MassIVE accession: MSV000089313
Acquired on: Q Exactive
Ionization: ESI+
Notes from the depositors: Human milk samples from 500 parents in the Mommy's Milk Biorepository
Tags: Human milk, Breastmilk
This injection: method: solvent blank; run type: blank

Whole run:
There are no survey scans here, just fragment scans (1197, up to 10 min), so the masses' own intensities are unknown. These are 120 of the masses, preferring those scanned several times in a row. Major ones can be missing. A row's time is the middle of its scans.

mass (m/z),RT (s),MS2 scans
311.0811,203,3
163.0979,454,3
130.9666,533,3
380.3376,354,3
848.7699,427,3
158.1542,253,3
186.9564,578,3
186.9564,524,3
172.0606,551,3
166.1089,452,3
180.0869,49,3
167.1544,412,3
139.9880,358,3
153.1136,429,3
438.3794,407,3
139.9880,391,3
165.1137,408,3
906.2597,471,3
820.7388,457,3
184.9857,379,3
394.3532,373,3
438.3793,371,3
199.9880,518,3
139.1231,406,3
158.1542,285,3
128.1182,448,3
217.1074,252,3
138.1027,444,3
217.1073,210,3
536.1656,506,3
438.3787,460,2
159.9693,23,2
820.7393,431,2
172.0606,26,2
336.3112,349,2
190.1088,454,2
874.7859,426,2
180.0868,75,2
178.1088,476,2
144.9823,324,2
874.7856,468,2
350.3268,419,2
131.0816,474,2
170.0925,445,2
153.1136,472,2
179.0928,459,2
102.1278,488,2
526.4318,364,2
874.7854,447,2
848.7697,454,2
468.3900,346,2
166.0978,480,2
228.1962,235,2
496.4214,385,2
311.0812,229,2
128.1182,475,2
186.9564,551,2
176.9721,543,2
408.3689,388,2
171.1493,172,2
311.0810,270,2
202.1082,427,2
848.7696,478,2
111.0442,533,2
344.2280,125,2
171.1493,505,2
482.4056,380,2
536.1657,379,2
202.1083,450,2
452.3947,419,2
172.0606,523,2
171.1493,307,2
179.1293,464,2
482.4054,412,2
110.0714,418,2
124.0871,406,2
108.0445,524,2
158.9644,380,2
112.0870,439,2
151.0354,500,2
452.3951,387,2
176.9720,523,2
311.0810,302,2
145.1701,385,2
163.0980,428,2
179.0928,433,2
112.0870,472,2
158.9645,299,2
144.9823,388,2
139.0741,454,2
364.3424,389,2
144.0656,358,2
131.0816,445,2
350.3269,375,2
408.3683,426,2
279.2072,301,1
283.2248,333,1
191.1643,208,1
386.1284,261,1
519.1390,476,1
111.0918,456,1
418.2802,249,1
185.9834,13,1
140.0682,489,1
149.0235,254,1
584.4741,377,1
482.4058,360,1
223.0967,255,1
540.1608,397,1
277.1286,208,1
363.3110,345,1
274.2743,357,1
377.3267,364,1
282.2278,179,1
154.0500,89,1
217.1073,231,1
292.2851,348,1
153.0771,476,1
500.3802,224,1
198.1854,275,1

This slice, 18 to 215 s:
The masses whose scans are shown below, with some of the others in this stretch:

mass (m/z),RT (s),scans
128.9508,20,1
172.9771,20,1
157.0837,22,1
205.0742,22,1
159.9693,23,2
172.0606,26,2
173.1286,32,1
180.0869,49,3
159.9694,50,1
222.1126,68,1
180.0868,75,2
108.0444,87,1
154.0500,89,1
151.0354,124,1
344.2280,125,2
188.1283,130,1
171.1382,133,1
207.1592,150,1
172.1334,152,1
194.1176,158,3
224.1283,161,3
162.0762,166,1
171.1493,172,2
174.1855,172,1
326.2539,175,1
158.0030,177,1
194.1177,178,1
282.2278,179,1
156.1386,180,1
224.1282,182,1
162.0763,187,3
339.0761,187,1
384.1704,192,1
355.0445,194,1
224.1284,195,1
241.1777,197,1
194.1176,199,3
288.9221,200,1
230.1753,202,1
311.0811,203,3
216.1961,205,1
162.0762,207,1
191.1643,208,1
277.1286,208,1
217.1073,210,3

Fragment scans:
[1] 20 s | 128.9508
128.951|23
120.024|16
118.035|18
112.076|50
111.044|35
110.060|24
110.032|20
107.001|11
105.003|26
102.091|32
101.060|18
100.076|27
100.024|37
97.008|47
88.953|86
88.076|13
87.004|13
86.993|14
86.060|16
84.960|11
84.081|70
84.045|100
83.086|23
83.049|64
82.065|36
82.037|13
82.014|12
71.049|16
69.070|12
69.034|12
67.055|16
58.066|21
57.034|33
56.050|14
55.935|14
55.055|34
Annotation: Losses from the precursor: CO2 to 84.960.

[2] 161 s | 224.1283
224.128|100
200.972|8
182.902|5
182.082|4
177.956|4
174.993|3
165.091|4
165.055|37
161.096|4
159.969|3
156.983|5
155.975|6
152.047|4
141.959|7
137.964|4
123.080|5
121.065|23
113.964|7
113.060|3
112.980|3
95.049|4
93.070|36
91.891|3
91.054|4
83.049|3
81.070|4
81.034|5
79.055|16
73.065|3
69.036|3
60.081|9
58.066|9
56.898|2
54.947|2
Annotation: Ion formula C12H18NO3+; adduct and structure open. Confidence 1.00.
Assigned peaks:
m/z 58.066 C3H8N+ (C9H10O3 lost)
m/z 60.081 C3H10N+ (C9H8O3 lost)
m/z 73.065 C4H9O+ (C8H9NO2 lost)
m/z 79.055 C6H7+ (C6H11NO3 lost)
m/z 81.034 C5H5O+ (C7H13NO2 lost)
m/z 81.070 C6H9+ (C6H9NO3 lost)
m/z 83.049 C5H7O+ (C7H11NO2 lost)
m/z 91.054 C7H7+ (C5H11NO3 lost)
m/z 93.070 C7H9+ (C5H9NO3 lost)
m/z 95.049 C6H7O+ (C6H11NO2 lost)
m/z 113.060 C6H9O2+ (C6H9NO lost)
m/z 121.065 C8H9O+ (C4H9NO2 lost)
m/z 123.080 C8H11O+ (C4H7NO2 lost)
m/z 152.047 C8H8O3+•
m/z 161.096 C11H13O+ (CH5NO2 lost)
m/z 165.055 C9H9O3+ (C3H9N lost)
m/z 165.091 C10H13O2+ (C2H5NO lost)
m/z 182.082 C9H12NO3+ (C3H6 lost)
m/z 224.128 C12H18NO3+ precursor

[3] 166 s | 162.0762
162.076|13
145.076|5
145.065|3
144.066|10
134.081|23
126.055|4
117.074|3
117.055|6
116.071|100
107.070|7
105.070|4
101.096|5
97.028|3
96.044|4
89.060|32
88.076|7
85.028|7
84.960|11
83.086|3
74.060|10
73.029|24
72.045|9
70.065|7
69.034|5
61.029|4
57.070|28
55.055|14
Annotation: Ion formula C6H12NO4+; adduct and structure open. Confidence 1.00.
Assigned peaks:
m/z 55.055 C4H7+ (C2H5NO4 lost)
m/z 57.070 C4H9+ (C2H3NO4 lost)
m/z 69.034 C4H5O+ (C2H7NO3 lost)
m/z 70.065 C4H8N+ (C2H4O4 lost)
m/z 72.045 C3H6NO+ (C3H6O3 lost)
m/z 73.029 C3H5O2+ (C3H7NO2 lost)
m/z 74.060 C3H8NO+ (C3H4O3 lost)
m/z 85.028 C4H5O2+ (C2H7NO2 lost)
m/z 88.076 C4H10NO+ (C2H2O3 lost)
m/z 89.060 C4H9O2+ (C2H3NO2 lost)
m/z 107.070 C4H11O3+ (C2HNO lost)
m/z 116.071 C5H10NO2+ (CH2O2 lost)
m/z 117.055 C5H9O3+ (CH3NO lost)
m/z 134.081 C5H12NO3+ (CO lost)
m/z 144.066 C6H10NO3+ (H2O lost)
m/z 162.076 C6H12NO4+ precursor

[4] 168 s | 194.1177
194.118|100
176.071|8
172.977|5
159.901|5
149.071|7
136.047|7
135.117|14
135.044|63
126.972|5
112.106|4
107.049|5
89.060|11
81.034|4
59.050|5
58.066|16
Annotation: Ion formula C11H16NO2+; adduct and structure open. Confidence 0.99.
Candidates, with the chance of each:
(3-carboxyphenyl)methyl-trimethylazanium, C[N+](C)(C)Cc1cccc(C(=O)O)c1 as [M]+: 22%
(4-carboxyphenyl)methyl-trimethylazanium, C[N+](C)(C)Cc1ccc(C(=O)O)cc1 as [M]+: 17%
1,3-Benzodioxolylbutanamine, CCC(N)Cc1ccc2c(c1)OCO2 as [M+H]+: 11%
C[N+](C)(C)CC(=O)c1ccc(O)cc1 as [M]+ (in silico): 3%
not listed: 47%
Assigned peaks:
m/z 58.066 C3H8N+ (C8H8O2 lost)
m/z 59.050 C3H7O+ (C8H9NO lost)
m/z 81.034 C5H5O+ (C6H11NO lost)
m/z 107.049 C7H7O+ (C4H9NO lost)
m/z 135.044 C8H7O2+ (C3H9N lost)
m/z 135.117 C10H15+ (CHNO2 lost)
m/z 194.118 C11H16NO2+ precursor

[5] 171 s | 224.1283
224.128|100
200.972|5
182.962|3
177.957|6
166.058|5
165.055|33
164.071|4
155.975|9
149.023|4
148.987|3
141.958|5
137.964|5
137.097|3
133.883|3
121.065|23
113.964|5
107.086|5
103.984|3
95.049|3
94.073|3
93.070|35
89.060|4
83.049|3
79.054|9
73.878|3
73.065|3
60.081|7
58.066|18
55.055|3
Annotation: Ion formula C12H18NO3+; adduct and structure open. Confidence 1.00.
Assigned peaks:
m/z 55.055 C4H7+ (C8H11NO3 lost)
m/z 58.066 C3H8N+ (C9H10O3 lost)
m/z 60.081 C3H10N+ (C9H8O3 lost)
m/z 73.065 C4H9O+ (C8H9NO2 lost)
m/z 79.054 C6H7+ (C6H11NO3 lost)
m/z 83.049 C5H7O+ (C7H11NO2 lost)
m/z 93.070 C7H9+ (C5H9NO3 lost)
m/z 95.049 C6H7O+ (C6H11NO2 lost)
m/z 107.086 C8H11+ (C4H7NO3 lost)
m/z 121.065 C8H9O+ (C4H9NO2 lost)
m/z 137.097 C9H13O+ (C3H5NO2 lost)
m/z 164.071 C9H10NO2+ (C3H8O lost)
m/z 165.055 C9H9O3+ (C3H9N lost)
m/z 224.128 C12H18NO3+ precursor

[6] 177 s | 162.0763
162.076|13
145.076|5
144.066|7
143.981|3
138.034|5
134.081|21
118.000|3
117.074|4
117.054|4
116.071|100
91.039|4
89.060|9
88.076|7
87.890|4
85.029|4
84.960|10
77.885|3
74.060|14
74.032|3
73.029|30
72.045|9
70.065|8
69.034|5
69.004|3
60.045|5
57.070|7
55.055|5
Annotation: Ion formula C6H12NO4+; adduct and structure open. Confidence 1.00.
Assigned peaks:
m/z 55.055 C4H7+ (C2H5NO4 lost)
m/z 57.070 C4H9+ (C2H3NO4 lost)
m/z 60.045 C2H6NO+ (C4H6O3 lost)
m/z 69.034 C4H5O+ (C2H7NO3 lost)
m/z 70.065 C4H8N+ (C2H4O4 lost)
m/z 72.045 C3H6NO+ (C3H6O3 lost)
m/z 73.029 C3H5O2+ (C3H7NO2 lost)
m/z 74.060 C3H8NO+ (C3H4O3 lost)
m/z 88.076 C4H10NO+ (C2H2O3 lost)
m/z 89.060 C4H9O2+ (C2H3NO2 lost)
m/z 91.039 C3H7O3+ (C3H5NO lost)
m/z 116.071 C5H10NO2+ (CH2O2 lost)
m/z 117.054 C5H9O3+ (CH3NO lost)
m/z 134.081 C5H12NO3+ (CO lost)
m/z 144.066 C6H10NO3+ (H2O lost)
m/z 162.076 C6H12NO4+ precursor

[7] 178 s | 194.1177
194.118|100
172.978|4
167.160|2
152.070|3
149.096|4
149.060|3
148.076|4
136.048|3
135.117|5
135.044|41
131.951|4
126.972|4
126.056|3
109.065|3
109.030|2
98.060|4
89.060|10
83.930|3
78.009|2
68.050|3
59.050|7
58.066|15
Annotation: Ion formula C11H16NO2+; adduct and structure open. Confidence 0.99.
Candidates, with the chance of each:
(3-carboxyphenyl)methyl-trimethylazanium, C[N+](C)(C)Cc1cccc(C(=O)O)c1 as [M]+: 22%
(4-carboxyphenyl)methyl-trimethylazanium, C[N+](C)(C)Cc1ccc(C(=O)O)cc1 as [M]+: 17%
1,3-Benzodioxolylbutanamine, CCC(N)Cc1ccc2c(c1)OCO2 as [M+H]+: 11%
C[N+](C)(C)CC(=O)c1ccc(O)cc1 as [M]+ (in silico): 3%
not listed: 47%
Assigned peaks:
m/z 58.066 C3H8N+ (C8H8O2 lost)
m/z 59.050 C3H7O+ (C8H9NO lost)
m/z 68.050 C4H6N+ (C7H10O2 lost)
m/z 98.060 C5H8NO+ (C6H8O lost)
m/z 109.065 C7H9O+ (C4H7NO lost)
m/z 126.056 C6H8NO2+ (C5H8 lost)
m/z 135.044 C8H7O2+ (C3H9N lost)
m/z 135.117 C10H15+ (CHNO2 lost)
m/z 148.076 C9H10NO+ (C2H6O lost)
m/z 149.060 C9H9O2+ (C2H7N lost)
m/z 149.096 C10H13O+ (CH3NO lost)
m/z 152.070 C8H10NO2+ (C3H6 lost)
m/z 194.118 C11H16NO2+ precursor

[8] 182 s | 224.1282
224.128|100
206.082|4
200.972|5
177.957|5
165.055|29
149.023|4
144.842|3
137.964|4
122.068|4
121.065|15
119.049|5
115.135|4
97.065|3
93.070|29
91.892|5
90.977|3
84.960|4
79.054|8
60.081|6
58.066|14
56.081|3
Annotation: Ion formula C12H18NO3+; adduct and structure open. Confidence 1.00.
Assigned peaks:
m/z 58.066 C3H8N+ (C9H10O3 lost)
m/z 60.081 C3H10N+ (C9H8O3 lost)
m/z 79.054 C6H7+ (C6H11NO3 lost)
m/z 93.070 C7H9+ (C5H9NO3 lost)
m/z 97.065 C6H9O+ (C6H9NO2 lost)
m/z 119.049 C8H7O+ (C4H11NO2 lost)
m/z 121.065 C8H9O+ (C4H9NO2 lost)
m/z 165.055 C9H9O3+ (C3H9N lost)
m/z 224.128 C12H18NO3+ precursor

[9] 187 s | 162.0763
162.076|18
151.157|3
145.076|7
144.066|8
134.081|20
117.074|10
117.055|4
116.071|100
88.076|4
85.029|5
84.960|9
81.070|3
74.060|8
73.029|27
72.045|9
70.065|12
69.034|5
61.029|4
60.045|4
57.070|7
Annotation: Ion formula C6H12NO4+; adduct and structure open. Confidence 1.00.
Assigned peaks:
m/z 57.070 C4H9+ (C2H3NO4 lost)
m/z 60.045 C2H6NO+ (C4H6O3 lost)
m/z 61.029 C2H5O2+ (C4H7NO2 lost)
m/z 69.034 C4H5O+ (C2H7NO3 lost)
m/z 70.065 C4H8N+ (C2H4O4 lost)
m/z 72.045 C3H6NO+ (C3H6O3 lost)
m/z 73.029 C3H5O2+ (C3H7NO2 lost)
m/z 74.060 C3H8NO+ (C3H4O3 lost)
m/z 85.029 C4H5O2+ (C2H7NO2 lost)
m/z 88.076 C4H10NO+ (C2H2O3 lost)
m/z 116.071 C5H10NO2+ (CH2O2 lost)
m/z 117.055 C5H9O3+ (CH3NO lost)
m/z 134.081 C5H12NO3+ (CO lost)
m/z 144.066 C6H10NO3+ (H2O lost)
m/z 162.076 C6H12NO4+ precursor

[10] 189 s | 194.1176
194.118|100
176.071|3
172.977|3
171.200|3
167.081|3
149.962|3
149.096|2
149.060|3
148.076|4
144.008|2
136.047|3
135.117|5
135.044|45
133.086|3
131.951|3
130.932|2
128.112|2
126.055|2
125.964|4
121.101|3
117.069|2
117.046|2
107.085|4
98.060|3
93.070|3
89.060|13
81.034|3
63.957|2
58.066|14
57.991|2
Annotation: Ion formula C11H16NO2+; adduct and structure open. Confidence 0.99.
Candidates, with the chance of each:
(3-carboxyphenyl)methyl-trimethylazanium, C[N+](C)(C)Cc1cccc(C(=O)O)c1 as [M]+: 22%
(4-carboxyphenyl)methyl-trimethylazanium, C[N+](C)(C)Cc1ccc(C(=O)O)cc1 as [M]+: 17%
1,3-Benzodioxolylbutanamine, CCC(N)Cc1ccc2c(c1)OCO2 as [M+H]+: 11%
C[N+](C)(C)CC(=O)c1ccc(O)cc1 as [M]+ (in silico): 3%
not listed: 47%
Assigned peaks:
m/z 58.066 C3H8N+ (C8H8O2 lost)
m/z 81.034 C5H5O+ (C6H11NO lost)
m/z 93.070 C7H9+ (C4H7NO2 lost)
m/z 98.060 C5H8NO+ (C6H8O lost)
m/z 107.085 C8H11+ (C3H5NO2 lost)
m/z 117.069 C9H9+ (C2H7NO2 lost)
m/z 121.101 C9H13+ (C2H3NO2 lost)
m/z 126.055 C6H8NO2+ (C5H8 lost)
m/z 135.044 C8H7O2+ (C3H9N lost)
m/z 135.117 C10H15+ (CHNO2 lost)
m/z 148.076 C9H10NO+ (C2H6O lost)
m/z 149.060 C9H9O2+ (C2H7N lost)
m/z 149.096 C10H13O+ (CH3NO lost)
m/z 194.118 C11H16NO2+ precursor

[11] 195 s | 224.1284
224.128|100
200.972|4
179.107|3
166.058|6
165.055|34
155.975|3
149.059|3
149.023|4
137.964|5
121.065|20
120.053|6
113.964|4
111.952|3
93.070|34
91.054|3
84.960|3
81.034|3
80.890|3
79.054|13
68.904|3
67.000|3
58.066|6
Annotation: Ion formula C12H18NO3+; adduct and structure open. Confidence 1.00.
Assigned peaks:
m/z 58.066 C3H8N+ (C9H10O3 lost)
m/z 79.054 C6H7+ (C6H11NO3 lost)
m/z 81.034 C5H5O+ (C7H13NO2 lost)
m/z 91.054 C7H7+ (C5H11NO3 lost)
m/z 93.070 C7H9+ (C5H9NO3 lost)
m/z 121.065 C8H9O+ (C4H9NO2 lost)
m/z 165.055 C9H9O3+ (C3H9N lost)
m/z 179.107 C11H15O2+ (CH3NO lost)
m/z 224.128 C12H18NO3+ precursor

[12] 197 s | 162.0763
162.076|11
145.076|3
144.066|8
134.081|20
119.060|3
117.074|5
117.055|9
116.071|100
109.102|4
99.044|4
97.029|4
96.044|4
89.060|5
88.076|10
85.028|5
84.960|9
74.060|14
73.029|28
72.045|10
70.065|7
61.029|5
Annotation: Ion formula C6H12NO4+; adduct and structure open. Confidence 1.00.
Assigned peaks:
m/z 61.029 C2H5O2+ (C4H7NO2 lost)
m/z 70.065 C4H8N+ (C2H4O4 lost)
m/z 72.045 C3H6NO+ (C3H6O3 lost)
m/z 73.029 C3H5O2+ (C3H7NO2 lost)
m/z 74.060 C3H8NO+ (C3H4O3 lost)
m/z 85.028 C4H5O2+ (C2H7NO2 lost)
m/z 88.076 C4H10NO+ (C2H2O3 lost)
m/z 89.060 C4H9O2+ (C2H3NO2 lost)
m/z 96.044 C5H6NO+
m/z 116.071 C5H10NO2+ (CH2O2 lost)
m/z 117.055 C5H9O3+ (CH3NO lost)
m/z 134.081 C5H12NO3+ (CO lost)
m/z 144.066 C6H10NO3+ (H2O lost)
m/z 162.076 C6H12NO4+ precursor

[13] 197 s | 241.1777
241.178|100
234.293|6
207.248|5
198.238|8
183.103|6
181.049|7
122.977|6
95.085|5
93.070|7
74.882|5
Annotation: Best ion formula, uncertain: C12H26NaO3+.

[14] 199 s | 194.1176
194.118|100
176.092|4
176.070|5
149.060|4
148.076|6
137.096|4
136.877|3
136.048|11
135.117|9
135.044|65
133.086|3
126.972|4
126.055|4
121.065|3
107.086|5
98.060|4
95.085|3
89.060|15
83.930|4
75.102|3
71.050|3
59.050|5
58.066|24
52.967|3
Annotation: Ion formula C11H16NO2+; adduct and structure open. Confidence 0.99.
Candidates, with the chance of each:
(3-carboxyphenyl)methyl-trimethylazanium, C[N+](C)(C)Cc1cccc(C(=O)O)c1 as [M]+: 22%
(4-carboxyphenyl)methyl-trimethylazanium, C[N+](C)(C)Cc1ccc(C(=O)O)cc1 as [M]+: 17%
1,3-Benzodioxolylbutanamine, CCC(N)Cc1ccc2c(c1)OCO2 as [M+H]+: 11%
C[N+](C)(C)CC(=O)c1ccc(O)cc1 as [M]+ (in silico): 3%
not listed: 47%
Assigned peaks:
m/z 58.066 C3H8N+ (C8H8O2 lost)
m/z 59.050 C3H7O+ (C8H9NO lost)
m/z 71.050 C4H7O+ (C7H9NO lost)
m/z 95.085 C7H11+ (C4H5NO2 lost)
m/z 98.060 C5H8NO+ (C6H8O lost)
m/z 107.086 C8H11+ (C3H5NO2 lost)
m/z 121.065 C8H9O+ (C3H7NO lost)
m/z 126.055 C6H8NO2+ (C5H8 lost)
m/z 135.044 C8H7O2+ (C3H9N lost)
m/z 135.117 C10H15+ (CHNO2 lost)
m/z 137.096 C9H13O+ (C2H3NO lost)
m/z 148.076 C9H10NO+ (C2H6O lost)
m/z 149.060 C9H9O2+ (C2H7N lost)
m/z 194.118 C11H16NO2+ precursor

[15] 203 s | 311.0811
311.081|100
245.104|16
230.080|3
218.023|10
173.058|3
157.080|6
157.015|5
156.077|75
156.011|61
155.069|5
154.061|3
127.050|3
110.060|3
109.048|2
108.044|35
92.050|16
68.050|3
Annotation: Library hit: Sulfadimethoxine; C12H14N4O4S; [M+H]+; O(C)c1nc(NS(=O)(=O)c2ccc(N)cc2)cc(OC)n1. Ambiguous: Sulfadoxine (COc1ncnc(NS(=O)(=O)c2ccc(N)cc2)c1OC) fits too. Class: Benzene and substituted derivatives.
Assigned peaks:
m/z 68.050 C4H6N+
m/z 92.050 C6H6N+
m/z 108.044 C6H6NO+
m/z 110.060 C6H8NO+
m/z 127.050 C5H7N2O2+ (C7H8N2O2S lost)
m/z 154.061 C6H8N3O2+ (C6H7NO2S lost)
m/z 156.011 C6H6NO2S+ (C6H9N3O2 lost)
m/z 156.077 C6H10N3O2+ (C6H5NO2S lost)
m/z 218.023 C6H8N3O4S+ (C6H7N lost)
m/z 245.104 C12H13N4O2+ (H2O2S lost)
m/z 311.081 C12H15N4O4S+ precursor

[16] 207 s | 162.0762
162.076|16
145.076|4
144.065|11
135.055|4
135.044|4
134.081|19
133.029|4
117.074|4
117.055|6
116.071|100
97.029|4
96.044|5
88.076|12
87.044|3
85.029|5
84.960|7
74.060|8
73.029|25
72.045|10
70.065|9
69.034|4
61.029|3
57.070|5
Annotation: Ion formula C6H12NO4+; adduct and structure open. Confidence 1.00.
Assigned peaks:
m/z 57.070 C4H9+ (C2H3NO4 lost)
m/z 70.065 C4H8N+ (C2H4O4 lost)
m/z 72.045 C3H6NO+ (C3H6O3 lost)
m/z 73.029 C3H5O2+ (C3H7NO2 lost)
m/z 74.060 C3H8NO+ (C3H4O3 lost)
m/z 85.029 C4H5O2+ (C2H7NO2 lost)
m/z 88.076 C4H10NO+ (C2H2O3 lost)
m/z 96.044 C5H6NO+
m/z 116.071 C5H10NO2+ (CH2O2 lost)
m/z 117.055 C5H9O3+ (CH3NO lost)
m/z 134.081 C5H12NO3+ (CO lost)
m/z 144.065 C6H10NO3+ (H2O lost)
m/z 162.076 C6H12NO4+ precursor

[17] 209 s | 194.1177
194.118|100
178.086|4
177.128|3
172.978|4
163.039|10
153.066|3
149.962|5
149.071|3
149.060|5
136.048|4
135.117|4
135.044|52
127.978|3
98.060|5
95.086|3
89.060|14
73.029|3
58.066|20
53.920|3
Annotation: Ion formula C11H16NO2+; adduct and structure open. Confidence 0.99.
Candidates, with the chance of each:
(3-carboxyphenyl)methyl-trimethylazanium, C[N+](C)(C)Cc1cccc(C(=O)O)c1 as [M]+: 22%
(4-carboxyphenyl)methyl-trimethylazanium, C[N+](C)(C)Cc1ccc(C(=O)O)cc1 as [M]+: 17%
1,3-Benzodioxolylbutanamine, CCC(N)Cc1ccc2c(c1)OCO2 as [M+H]+: 11%
C[N+](C)(C)CC(=O)c1ccc(O)cc1 as [M]+ (in silico): 3%
not listed: 47%
Assigned peaks:
m/z 58.066 C3H8N+ (C8H8O2 lost)
m/z 73.029 C3H5O2+ (C8H11N lost)
m/z 95.086 C7H11+ (C4H5NO2 lost)
m/z 98.060 C5H8NO+ (C6H8O lost)
m/z 135.044 C8H7O2+ (C3H9N lost)
m/z 135.117 C10H15+ (CHNO2 lost)
m/z 149.060 C9H9O2+ (C2H7N lost)
m/z 178.086 C10H12NO2+ (CH4 lost)
m/z 194.118 C11H16NO2+ precursor

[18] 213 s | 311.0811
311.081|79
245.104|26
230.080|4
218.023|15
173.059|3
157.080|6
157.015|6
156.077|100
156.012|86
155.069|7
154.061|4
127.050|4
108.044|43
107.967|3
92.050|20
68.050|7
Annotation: Neutral formula C12H14N4O4S ([M+H]+); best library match Sulfadimethoxine, SMILES COc1cc(NS(=O)(=O)c2ccc(N)cc2)nc(OC)n1. Could also be Sulfadoxine (COc1ncnc(NS(=O)(=O)c2ccc(N)cc2)c1OC). (Benzenoids / Benzene and substituted derivatives).
Assigned peaks:
m/z 92.050 C6H6N+
m/z 108.044 C6H6NO+
m/z 127.050 C5H7N2O2+ (C7H8N2O2S lost)
m/z 154.061 C6H8N3O2+ (C6H7NO2S lost)
m/z 156.012 C6H6NO2S+ (C6H9N3O2 lost)
m/z 156.077 C6H10N3O2+ (C6H5NO2S lost)
m/z 218.023 C6H8N3O4S+ (C6H7N lost)
m/z 245.104 C12H13N4O2+ (H2O2S lost)
m/z 311.081 C12H15N4O4S+ precursor

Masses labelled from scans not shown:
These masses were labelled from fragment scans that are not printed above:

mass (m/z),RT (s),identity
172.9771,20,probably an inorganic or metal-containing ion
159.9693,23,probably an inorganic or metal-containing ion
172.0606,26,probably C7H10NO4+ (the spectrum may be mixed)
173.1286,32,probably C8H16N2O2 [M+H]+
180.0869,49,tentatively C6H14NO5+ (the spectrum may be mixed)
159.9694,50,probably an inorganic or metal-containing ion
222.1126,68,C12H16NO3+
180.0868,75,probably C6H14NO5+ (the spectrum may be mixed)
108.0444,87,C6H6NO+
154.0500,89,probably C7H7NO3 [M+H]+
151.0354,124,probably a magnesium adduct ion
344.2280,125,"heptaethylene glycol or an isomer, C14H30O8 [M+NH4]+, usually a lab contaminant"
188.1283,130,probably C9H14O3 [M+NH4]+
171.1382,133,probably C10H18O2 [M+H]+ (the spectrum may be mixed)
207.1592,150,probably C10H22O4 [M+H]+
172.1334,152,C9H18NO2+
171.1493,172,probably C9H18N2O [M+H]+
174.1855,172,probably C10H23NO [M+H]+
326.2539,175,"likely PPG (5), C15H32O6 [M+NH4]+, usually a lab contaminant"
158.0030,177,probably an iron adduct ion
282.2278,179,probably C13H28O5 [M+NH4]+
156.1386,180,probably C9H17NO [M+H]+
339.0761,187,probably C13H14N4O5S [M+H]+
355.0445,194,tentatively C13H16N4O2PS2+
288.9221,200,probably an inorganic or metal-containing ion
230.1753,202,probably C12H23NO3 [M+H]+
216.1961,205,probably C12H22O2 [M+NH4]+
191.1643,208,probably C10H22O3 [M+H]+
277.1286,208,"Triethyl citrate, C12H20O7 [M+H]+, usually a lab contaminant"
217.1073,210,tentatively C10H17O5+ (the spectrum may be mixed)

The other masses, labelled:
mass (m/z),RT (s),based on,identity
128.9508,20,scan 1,not assigned
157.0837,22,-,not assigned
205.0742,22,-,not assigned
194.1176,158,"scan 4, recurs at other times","C11H16NO2+ (perhaps background, or a peak's tail)"
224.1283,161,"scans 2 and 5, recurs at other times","C12H18NO3+ (perhaps background, or a peak's tail)"
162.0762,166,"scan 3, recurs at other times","C6H12NO4+ (perhaps background, or a peak's tail)"
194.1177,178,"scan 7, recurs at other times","C11H16NO2+ (perhaps background, or a peak's tail)"
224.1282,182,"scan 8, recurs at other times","C12H18NO3+ (perhaps background, or a peak's tail)"
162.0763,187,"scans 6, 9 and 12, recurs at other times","C6H12NO4+ (perhaps background, or a peak's tail)"
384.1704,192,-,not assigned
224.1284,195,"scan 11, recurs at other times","C12H18NO3+ (perhaps background, or a peak's tail)"
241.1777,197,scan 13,tentatively C12H26NaO3+
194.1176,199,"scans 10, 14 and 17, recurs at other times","C11H16NO2+ (perhaps background, or a peak's tail)"
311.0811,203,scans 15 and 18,"putatively Sulfadimethoxine or an isomer, C12H14N4O4S [M+H]+, often an added standard"
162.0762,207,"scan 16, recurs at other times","C6H12NO4+ (perhaps background, or a peak's tail)"